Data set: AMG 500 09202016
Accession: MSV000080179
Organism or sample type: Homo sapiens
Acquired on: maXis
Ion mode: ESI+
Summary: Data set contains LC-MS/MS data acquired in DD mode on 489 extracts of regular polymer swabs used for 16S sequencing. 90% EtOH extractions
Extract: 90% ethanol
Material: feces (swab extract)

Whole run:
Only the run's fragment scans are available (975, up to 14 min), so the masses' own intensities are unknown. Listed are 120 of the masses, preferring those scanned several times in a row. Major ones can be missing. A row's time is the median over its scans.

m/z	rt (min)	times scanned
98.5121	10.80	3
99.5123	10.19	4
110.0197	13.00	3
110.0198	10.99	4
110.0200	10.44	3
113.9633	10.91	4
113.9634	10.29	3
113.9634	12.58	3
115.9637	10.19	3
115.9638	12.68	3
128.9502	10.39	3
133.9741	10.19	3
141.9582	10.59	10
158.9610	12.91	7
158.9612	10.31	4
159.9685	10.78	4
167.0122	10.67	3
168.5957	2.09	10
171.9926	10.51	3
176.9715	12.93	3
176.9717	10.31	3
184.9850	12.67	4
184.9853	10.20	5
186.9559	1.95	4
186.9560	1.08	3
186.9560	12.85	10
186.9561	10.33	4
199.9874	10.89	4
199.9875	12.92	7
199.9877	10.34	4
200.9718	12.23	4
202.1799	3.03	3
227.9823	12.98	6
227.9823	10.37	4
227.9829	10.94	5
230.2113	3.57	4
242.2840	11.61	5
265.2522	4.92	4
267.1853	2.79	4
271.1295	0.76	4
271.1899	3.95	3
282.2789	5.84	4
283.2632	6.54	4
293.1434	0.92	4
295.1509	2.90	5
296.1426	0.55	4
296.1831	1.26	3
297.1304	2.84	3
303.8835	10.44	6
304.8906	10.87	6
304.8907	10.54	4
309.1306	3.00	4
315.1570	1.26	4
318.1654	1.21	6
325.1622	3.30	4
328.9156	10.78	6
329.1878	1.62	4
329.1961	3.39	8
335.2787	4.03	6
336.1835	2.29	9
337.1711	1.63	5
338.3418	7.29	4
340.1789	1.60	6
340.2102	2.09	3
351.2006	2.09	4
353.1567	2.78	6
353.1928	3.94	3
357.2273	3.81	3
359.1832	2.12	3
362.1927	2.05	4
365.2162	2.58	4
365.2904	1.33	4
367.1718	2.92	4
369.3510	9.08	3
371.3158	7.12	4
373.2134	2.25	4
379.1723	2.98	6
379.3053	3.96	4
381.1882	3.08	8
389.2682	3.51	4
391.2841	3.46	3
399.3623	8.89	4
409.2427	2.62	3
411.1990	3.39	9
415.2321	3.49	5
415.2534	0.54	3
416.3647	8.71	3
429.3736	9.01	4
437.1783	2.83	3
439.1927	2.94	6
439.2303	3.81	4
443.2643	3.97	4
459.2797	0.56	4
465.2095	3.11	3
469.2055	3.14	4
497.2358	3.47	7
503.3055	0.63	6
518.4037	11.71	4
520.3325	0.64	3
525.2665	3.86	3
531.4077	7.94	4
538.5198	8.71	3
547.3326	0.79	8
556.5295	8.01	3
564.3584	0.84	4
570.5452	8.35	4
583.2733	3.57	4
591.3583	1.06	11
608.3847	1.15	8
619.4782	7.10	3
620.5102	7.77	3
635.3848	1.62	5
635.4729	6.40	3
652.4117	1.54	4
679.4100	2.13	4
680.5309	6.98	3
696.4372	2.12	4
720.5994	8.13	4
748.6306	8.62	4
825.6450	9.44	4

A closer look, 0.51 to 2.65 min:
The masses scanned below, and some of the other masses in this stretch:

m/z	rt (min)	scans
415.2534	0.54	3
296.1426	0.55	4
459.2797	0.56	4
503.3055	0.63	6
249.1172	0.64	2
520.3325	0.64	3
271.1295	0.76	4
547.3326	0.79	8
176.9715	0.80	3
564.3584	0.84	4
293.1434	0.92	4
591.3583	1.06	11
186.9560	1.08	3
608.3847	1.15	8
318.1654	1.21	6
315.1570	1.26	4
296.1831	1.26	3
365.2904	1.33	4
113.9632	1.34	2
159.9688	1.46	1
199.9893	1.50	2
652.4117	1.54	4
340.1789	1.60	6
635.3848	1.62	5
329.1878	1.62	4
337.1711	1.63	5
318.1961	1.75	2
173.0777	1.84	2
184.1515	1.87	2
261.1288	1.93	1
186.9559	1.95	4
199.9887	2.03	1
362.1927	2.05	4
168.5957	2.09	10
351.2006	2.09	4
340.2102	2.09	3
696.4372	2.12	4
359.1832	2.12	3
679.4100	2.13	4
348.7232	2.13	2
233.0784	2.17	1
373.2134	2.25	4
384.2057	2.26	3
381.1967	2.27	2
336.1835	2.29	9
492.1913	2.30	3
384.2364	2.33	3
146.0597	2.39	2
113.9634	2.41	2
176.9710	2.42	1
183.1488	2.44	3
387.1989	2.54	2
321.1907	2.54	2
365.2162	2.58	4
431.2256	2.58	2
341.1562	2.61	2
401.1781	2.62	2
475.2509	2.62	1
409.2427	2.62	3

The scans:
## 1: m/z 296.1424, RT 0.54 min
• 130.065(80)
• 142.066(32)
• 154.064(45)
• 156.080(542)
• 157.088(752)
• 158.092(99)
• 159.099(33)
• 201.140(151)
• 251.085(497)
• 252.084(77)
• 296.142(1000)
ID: C14H21N3O2S, [M+H]+: sumatriptan or an isomer (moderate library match). CN(C)CCc1c[nH]c2ccc(CS(=O)(=O)NC)cc12.
Peak assignments: 296.142 = C14H22N3O2S+ precursor | 251.085 = C12H15N2O2S+ (loss of C2H7N) | 157.088 = C11H11N+• | 156.080 = C11H10N+ | 142.066 = C10H8N+ | 130.065 = C9H8N+ (loss of C5H14N2O2S)

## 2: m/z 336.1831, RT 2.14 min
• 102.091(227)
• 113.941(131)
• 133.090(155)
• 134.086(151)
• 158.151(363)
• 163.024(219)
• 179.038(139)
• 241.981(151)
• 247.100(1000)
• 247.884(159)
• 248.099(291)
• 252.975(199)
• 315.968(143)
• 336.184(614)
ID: Ion formula C18H27ClN3O+; adduct and structure open.

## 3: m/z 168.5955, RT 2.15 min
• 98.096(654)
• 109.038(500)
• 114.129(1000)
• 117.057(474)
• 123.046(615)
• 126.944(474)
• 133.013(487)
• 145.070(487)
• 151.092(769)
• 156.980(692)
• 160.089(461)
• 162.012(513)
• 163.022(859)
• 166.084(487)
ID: No confident match or formula.

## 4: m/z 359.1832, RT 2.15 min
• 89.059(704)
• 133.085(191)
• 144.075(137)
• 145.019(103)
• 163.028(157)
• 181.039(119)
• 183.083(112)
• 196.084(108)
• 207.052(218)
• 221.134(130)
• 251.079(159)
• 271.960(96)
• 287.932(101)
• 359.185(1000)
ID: Best ion formula, uncertain: C21H27O5+. A better scan would help confirm this.

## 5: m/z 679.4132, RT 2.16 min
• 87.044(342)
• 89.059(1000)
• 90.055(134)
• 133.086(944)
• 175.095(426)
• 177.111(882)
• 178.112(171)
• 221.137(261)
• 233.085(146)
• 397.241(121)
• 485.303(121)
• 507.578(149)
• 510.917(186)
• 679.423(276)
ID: Tentatively HO-PEG15-OH, OCCOCCOCCOCCOCCOCCOCCOCCOCCOCCOCCOCCOCCOCCOCCO (C30H62O16, [M+H]+). A better scan would help confirm this.
Chance of each structure for C30H62O16 [M+H]+: 0.59 HO-PEG15-OH, OCCOCCOCCOCCOCCOCCOCCOCCOCCOCCOCCOCCOCCOCCOCCO | 0.41 none of these
Peak assignments: 397.241 = C18H37O9+ | 221.137 = C10H21O5+ | 177.111 = C8H17O4+ | 175.095 = C8H15O4+ | 133.086 = C6H13O3+ | 89.059 = C4H9O2+ | 87.044 = C4H7O2+

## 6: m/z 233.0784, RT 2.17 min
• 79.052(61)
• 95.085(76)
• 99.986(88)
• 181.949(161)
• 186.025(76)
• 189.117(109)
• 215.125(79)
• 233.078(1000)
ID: Ion formula C11H14NaO4+; adduct and structure open. This ion alone may not settle the call.

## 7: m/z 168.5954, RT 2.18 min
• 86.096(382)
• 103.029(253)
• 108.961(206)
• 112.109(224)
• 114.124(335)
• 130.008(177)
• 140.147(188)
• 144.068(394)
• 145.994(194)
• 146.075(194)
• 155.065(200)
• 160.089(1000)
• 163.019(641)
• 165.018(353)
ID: Unassigned.

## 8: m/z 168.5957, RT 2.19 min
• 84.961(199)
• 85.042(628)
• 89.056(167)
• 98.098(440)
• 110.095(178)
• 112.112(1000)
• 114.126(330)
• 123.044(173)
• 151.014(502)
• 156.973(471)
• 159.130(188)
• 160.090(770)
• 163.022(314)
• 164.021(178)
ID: No annotation.

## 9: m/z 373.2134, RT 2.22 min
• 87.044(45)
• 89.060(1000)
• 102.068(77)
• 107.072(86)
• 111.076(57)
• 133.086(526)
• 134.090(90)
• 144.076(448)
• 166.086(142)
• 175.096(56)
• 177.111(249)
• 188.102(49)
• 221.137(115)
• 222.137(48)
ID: Likely magnesium adduct ion: MgC11H33N4O8+.

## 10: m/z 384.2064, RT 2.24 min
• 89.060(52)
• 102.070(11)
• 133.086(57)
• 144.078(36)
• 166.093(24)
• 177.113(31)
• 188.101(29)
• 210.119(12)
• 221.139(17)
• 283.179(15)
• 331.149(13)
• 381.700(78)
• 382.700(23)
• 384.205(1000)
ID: By mass alone: 133.086 C6H13O3+. Often a marker: 133.086 (polyethylene glycol unit); isomers are possible.

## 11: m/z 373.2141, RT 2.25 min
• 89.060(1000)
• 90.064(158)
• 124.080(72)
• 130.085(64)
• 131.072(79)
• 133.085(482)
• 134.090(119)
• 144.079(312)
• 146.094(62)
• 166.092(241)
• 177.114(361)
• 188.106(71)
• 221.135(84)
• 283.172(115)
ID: Likely magnesium adduct ion: MgC11H33N4O8+.

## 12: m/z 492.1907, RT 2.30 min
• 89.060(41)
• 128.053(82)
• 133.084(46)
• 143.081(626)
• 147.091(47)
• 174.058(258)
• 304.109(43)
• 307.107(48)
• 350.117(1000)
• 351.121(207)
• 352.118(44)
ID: [M+H]+ of C22H29N5O6S, probably CCN1CCN(C(=O)NC(C(=O)NCC2NC(C(=O)O)C(C)(C)S2)c2ccccc2)C(=O)C1=O.
Chance of each structure for C22H29N5O6S [M+H]+: 0.75 CCN1CCN(C(=O)NC(C(=O)NCC2NC(C(=O)O)C(C)(C)S2)c2ccccc2)C(=O)C1=O | 0.25 none of these
Peak assignments: 352.118 = C20H18NO5+ | 350.117 = C16H20N3O4S+ (loss of C6H10N2O2) | 174.058 = C7H12NO2S+ | 147.091 = C9H11N2+ | 143.081 = C6H11N2O2+ | 128.053 = C6H10NS+

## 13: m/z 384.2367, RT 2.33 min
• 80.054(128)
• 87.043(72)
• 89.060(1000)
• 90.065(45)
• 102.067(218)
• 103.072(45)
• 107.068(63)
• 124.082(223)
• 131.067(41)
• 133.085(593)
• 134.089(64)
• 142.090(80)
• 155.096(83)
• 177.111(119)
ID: Best ion formula, uncertain: C20H34NO6+. A better scan would help confirm this.
Peak assignments: 177.111 = C8H17O4+ | 133.085 = C6H13O3+ | 89.060 = C4H9O2+ | 87.043 = C4H7O2+

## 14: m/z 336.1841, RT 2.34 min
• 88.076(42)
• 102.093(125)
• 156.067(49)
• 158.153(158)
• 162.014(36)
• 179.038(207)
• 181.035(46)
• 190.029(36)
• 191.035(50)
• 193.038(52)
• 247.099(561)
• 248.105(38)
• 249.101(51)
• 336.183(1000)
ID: Tentatively Hydroxychloroquine, CCN(CCO)CCCC(C)Nc1ccnc2cc(Cl)ccc12 (C18H26ClN3O, [M+H]+).
Chance of each structure for C18H26ClN3O [M+H]+: 0.56 Hydroxychloroquine, CCN(CCO)CCCC(C)Nc1ccnc2cc(Cl)ccc12 | 0.05 CCN(CCO)CCCC(C)Nc1ccnc2ccc(Cl)cc12 | 0.39 none of these
Peak assignments: 336.183 = C18H27ClN3O+ precursor | 247.099 = C14H16ClN2+ (loss of C4H11NO) | 158.153 = C9H20NO+ (loss of C9H7ClN2) | 88.076 = C4H10NO+

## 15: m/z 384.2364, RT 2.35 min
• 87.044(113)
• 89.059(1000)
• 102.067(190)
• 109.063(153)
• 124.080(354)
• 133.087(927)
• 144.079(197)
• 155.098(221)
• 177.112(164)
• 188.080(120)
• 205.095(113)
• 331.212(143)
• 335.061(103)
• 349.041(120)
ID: Best ion formula, uncertain: C20H34NO6+. A better scan would help confirm this.
Peak assignments: 331.212 = C20H29NO3+• | 177.112 = C8H17O4+ | 133.087 = C9H11N+• | 89.059 = C4H9O2+ | 87.044 = C4H7O2+

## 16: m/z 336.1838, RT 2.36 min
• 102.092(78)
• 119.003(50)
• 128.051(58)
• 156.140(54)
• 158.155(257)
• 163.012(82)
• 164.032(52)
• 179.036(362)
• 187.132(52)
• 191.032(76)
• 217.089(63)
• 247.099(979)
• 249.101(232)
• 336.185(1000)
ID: Tentatively Hydroxychloroquine, CCN(CCO)CCCC(C)Nc1ccnc2cc(Cl)ccc12 (C18H26ClN3O, [M+H]+). Class: Quinolines and derivatives.
Chance of each structure for C18H26ClN3O [M+H]+: 0.56 Hydroxychloroquine, CCN(CCO)CCCC(C)Nc1ccnc2cc(Cl)ccc12 | 0.05 CCN(CCO)CCCC(C)Nc1ccnc2ccc(Cl)cc12 | 0.39 none of these
Peak assignments: 336.185 = C18H27ClN3O+ precursor | 247.099 = C14H16ClN2+ (loss of C4H11NO) | 179.036 = C9H8ClN2+ (loss of C9H19NO)

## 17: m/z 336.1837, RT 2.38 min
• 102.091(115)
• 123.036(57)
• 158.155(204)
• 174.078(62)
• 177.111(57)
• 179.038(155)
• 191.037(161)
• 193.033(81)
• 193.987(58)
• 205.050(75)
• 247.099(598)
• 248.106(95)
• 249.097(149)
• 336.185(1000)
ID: Tentatively Hydroxychloroquine, CCN(CCO)CCCC(C)Nc1ccnc2cc(Cl)ccc12 (C18H26ClN3O, [M+H]+).
Chance of each structure for C18H26ClN3O [M+H]+: 0.56 Hydroxychloroquine, CCN(CCO)CCCC(C)Nc1ccnc2cc(Cl)ccc12 | 0.44 none of these
Peak assignments: 336.185 = C18H27ClN3O+ precursor | 248.106 = C14H17ClN2+• | 247.099 = C14H16ClN2+ (loss of C4H11NO) | 191.037 = C10H8ClN2+ (loss of C8H19NO) | 174.078 = C10H10N2O+• | 102.091 = C5H12NO+

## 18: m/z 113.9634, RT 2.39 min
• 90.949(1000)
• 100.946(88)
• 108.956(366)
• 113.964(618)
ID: Likely iron adduct ion: FeC2H4NO+.

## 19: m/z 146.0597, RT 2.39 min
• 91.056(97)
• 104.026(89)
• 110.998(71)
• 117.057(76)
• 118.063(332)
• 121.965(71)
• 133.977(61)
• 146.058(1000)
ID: Ion formula C9H8NO+; adduct and structure open. A better scan would help confirm this.

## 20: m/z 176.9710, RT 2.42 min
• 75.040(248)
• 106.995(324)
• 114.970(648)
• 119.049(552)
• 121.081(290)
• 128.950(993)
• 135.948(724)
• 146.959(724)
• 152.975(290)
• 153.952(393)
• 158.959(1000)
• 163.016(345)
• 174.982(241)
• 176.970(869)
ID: Best ion formula, uncertain: CH7O6P2+.

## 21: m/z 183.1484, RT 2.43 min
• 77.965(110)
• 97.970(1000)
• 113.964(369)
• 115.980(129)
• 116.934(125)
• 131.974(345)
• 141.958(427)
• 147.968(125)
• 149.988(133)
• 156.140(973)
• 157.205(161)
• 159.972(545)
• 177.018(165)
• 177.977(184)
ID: Ion formula C10H19N2O+; adduct and structure open. A better scan would help confirm this. Much of the strong signal is not assigned to this ion.

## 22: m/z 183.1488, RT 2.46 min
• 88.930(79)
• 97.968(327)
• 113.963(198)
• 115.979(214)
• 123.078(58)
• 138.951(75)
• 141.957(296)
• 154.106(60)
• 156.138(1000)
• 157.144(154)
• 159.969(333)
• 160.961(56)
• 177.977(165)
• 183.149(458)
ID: Ion C10H19N2O+, likely [M+H]+ of C10H18N2O; structure open. Much of the strong signal is not assigned to this ion.

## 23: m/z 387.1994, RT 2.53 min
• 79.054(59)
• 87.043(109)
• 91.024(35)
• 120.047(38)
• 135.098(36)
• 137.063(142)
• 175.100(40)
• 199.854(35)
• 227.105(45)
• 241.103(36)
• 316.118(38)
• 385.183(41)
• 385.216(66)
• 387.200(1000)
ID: By mass alone: 87.043 C4H7O2+, 79.054 C6H7+.

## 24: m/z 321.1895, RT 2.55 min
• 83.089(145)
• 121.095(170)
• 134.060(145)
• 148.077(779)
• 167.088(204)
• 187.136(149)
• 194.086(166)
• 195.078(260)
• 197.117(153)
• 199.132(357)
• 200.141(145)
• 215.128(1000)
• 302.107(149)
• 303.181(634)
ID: Best ion formula, uncertain: C15H29O7+. A better scan would help confirm this. Much of the strong signal is not assigned to this ion.

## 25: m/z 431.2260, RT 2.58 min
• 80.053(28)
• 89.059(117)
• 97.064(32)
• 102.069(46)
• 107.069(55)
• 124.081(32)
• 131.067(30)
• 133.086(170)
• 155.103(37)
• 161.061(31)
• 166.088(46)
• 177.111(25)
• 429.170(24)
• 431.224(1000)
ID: Ion C19H36NaO9+, likely [M+Na]+ of C19H36O9; structure open. This ion alone may not settle the call.
Peak assignments: 431.224 = C19H36NaO9+ precursor | 177.111 = C8H17O4+ | 133.086 = C6H13O3+ | 107.069 = C4H11O3+ | 97.064 = C6H9O+ | 89.059 = C4H9O2+

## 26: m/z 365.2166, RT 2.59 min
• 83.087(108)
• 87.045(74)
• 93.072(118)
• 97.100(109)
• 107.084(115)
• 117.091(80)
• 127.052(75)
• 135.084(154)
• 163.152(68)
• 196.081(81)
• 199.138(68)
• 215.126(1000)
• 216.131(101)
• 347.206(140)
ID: Ion formula C17H33O8+; adduct and structure open. A better scan would help confirm this. Much of the strong signal is not assigned to this ion.

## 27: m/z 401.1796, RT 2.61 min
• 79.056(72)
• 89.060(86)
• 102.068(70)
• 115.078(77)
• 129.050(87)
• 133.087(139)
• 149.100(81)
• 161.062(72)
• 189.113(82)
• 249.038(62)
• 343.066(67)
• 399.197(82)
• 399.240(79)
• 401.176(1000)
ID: By mass alone: 89.060 C4H9O2+. Often a marker: 89.060 (polyethylene glycol unit); isomers are possible.

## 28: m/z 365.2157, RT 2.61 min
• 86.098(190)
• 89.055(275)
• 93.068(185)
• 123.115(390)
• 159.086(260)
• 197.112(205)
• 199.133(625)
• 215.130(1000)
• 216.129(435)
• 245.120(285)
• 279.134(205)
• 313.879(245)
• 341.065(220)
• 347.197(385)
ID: Not annotated.

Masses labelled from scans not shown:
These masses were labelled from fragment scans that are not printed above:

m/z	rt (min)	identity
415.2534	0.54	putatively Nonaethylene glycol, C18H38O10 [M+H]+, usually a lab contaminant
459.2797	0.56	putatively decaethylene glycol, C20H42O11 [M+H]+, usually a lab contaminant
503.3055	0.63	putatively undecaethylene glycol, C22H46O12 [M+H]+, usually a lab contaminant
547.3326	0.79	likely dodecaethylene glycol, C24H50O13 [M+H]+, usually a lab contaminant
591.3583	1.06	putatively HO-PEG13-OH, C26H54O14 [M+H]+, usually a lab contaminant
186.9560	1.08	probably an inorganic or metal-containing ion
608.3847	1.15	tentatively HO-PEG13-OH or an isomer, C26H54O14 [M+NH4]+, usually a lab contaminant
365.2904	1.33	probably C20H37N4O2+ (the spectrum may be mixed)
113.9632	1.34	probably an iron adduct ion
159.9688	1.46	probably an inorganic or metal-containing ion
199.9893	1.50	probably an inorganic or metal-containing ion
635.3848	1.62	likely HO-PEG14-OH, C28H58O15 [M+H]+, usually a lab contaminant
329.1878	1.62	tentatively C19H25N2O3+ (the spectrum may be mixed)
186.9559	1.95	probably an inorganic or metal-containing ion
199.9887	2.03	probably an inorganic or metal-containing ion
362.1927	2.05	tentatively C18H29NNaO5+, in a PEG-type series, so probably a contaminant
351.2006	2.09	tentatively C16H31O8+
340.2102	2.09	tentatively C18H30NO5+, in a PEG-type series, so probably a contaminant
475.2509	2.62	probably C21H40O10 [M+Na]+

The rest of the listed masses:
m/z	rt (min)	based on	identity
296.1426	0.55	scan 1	tentatively sumatriptan or an isomer, C14H21N3O2S [M+H]+
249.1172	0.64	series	likely an ethoxylated polymer, one of a series 44.026 Da apart in neutral mass
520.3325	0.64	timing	probably [M+NH4]+ of the molecule that gives 503.3055 (putatively undecaethylene glycol), usually a lab contaminant
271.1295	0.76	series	likely an ethoxylated polymer, one of a series 44.026 Da apart in neutral mass
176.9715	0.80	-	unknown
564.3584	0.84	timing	probably [M+NH4]+ of the molecule that gives 547.3326 (likely dodecaethylene glycol), usually a lab contaminant
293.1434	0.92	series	likely an ethoxylated polymer, one of a series 44.026 Da apart in neutral mass
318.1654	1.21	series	likely an ethoxylated polymer, one of a series 44.026 Da apart in neutral mass
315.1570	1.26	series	likely an ethoxylated polymer, one of a series 44.026 Da apart in neutral mass
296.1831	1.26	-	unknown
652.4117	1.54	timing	probably [M+NH4]+ of the molecule that gives 635.3848 (likely HO-PEG14-OH), usually a lab contaminant
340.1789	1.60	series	likely an ethoxylated polymer, one of a series 44.026 Da apart in neutral mass
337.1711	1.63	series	likely an ethoxylated polymer, one of a series 44.026 Da apart in neutral mass
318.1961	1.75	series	likely an ethoxylated polymer, one of a series 44.026 Da apart in neutral mass
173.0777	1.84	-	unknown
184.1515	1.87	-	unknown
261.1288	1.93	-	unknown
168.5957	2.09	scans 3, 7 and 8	unknown
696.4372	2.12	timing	probably [M+NH4]+ of the molecule that gives 679.4100 (tentatively HO-PEG15-OH), usually a lab contaminant
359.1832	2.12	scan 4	tentatively C21H27O5+
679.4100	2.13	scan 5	tentatively HO-PEG15-OH, C30H62O16 [M+H]+, usually a lab contaminant
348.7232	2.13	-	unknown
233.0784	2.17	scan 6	probably C11H14NaO4+
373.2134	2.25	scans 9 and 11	probably a magnesium adduct ion
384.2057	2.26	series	likely an ethoxylated polymer, one of a series 44.026 Da apart in neutral mass
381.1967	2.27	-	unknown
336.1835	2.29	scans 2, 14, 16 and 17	tentatively Hydroxychloroquine, C18H26ClN3O [M+H]+
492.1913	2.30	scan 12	likely CCN1CCN(C(=O)NC(C(=O)NCC2NC(C(=O)O)C(C)(C)S2)c2ccccc2)C(=O)C1=O, C22H29N5O6S [M+H]+
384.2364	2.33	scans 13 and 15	tentatively C20H34NO6+, in a PEG-type series, so probably a contaminant
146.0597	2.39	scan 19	probably C9H8NO+
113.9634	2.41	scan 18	probably an iron adduct ion
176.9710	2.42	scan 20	tentatively CH7O6P2+
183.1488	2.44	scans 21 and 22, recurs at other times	probably C10H18N2O [M+H]+ (the spectrum may be mixed) (perhaps background, or a peak's tail)
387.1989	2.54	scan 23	unknown
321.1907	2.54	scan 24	tentatively C15H29O7+ (the spectrum may be mixed), in a PEG-type series, so probably a contaminant
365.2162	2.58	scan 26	probably C17H33O8+ (the spectrum may be mixed), in a PEG-type series, so probably a contaminant
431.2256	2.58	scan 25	probably C19H36O9 [M+Na]+
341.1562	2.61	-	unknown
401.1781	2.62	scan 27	unknown
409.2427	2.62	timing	probably [M+H]+ of the molecule that gives 431.2256 (C19H36O9)

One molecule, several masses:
- At 0.63 min, 2 masses probably come from one molecule, putatively undecaethylene glycol (C22H46O12), usually a lab contaminant: 503.3055 [M+H]+ and 520.3325 [M+NH4]+.
- At 0.79 min, 2 masses probably come from one molecule, likely dodecaethylene glycol (C24H50O13), usually a lab contaminant: 547.3326 [M+H]+ and 564.3584 [M+NH4]+.
- At 1.62 min, 2 masses probably come from one molecule, likely HO-PEG14-OH (C28H58O15), usually a lab contaminant: 635.3848 [M+H]+ and 652.4117 [M+NH4]+.
- At 2.13 min, 2 masses probably come from one molecule, tentatively HO-PEG15-OH (C30H62O16), usually a lab contaminant: 679.4100 [M+H]+ and 696.4372 [M+NH4]+.
- At 2.58 min, 2 masses probably come from one molecule, C19H36O9: 431.2256 [M+Na]+ and 409.2427 [M+H]+.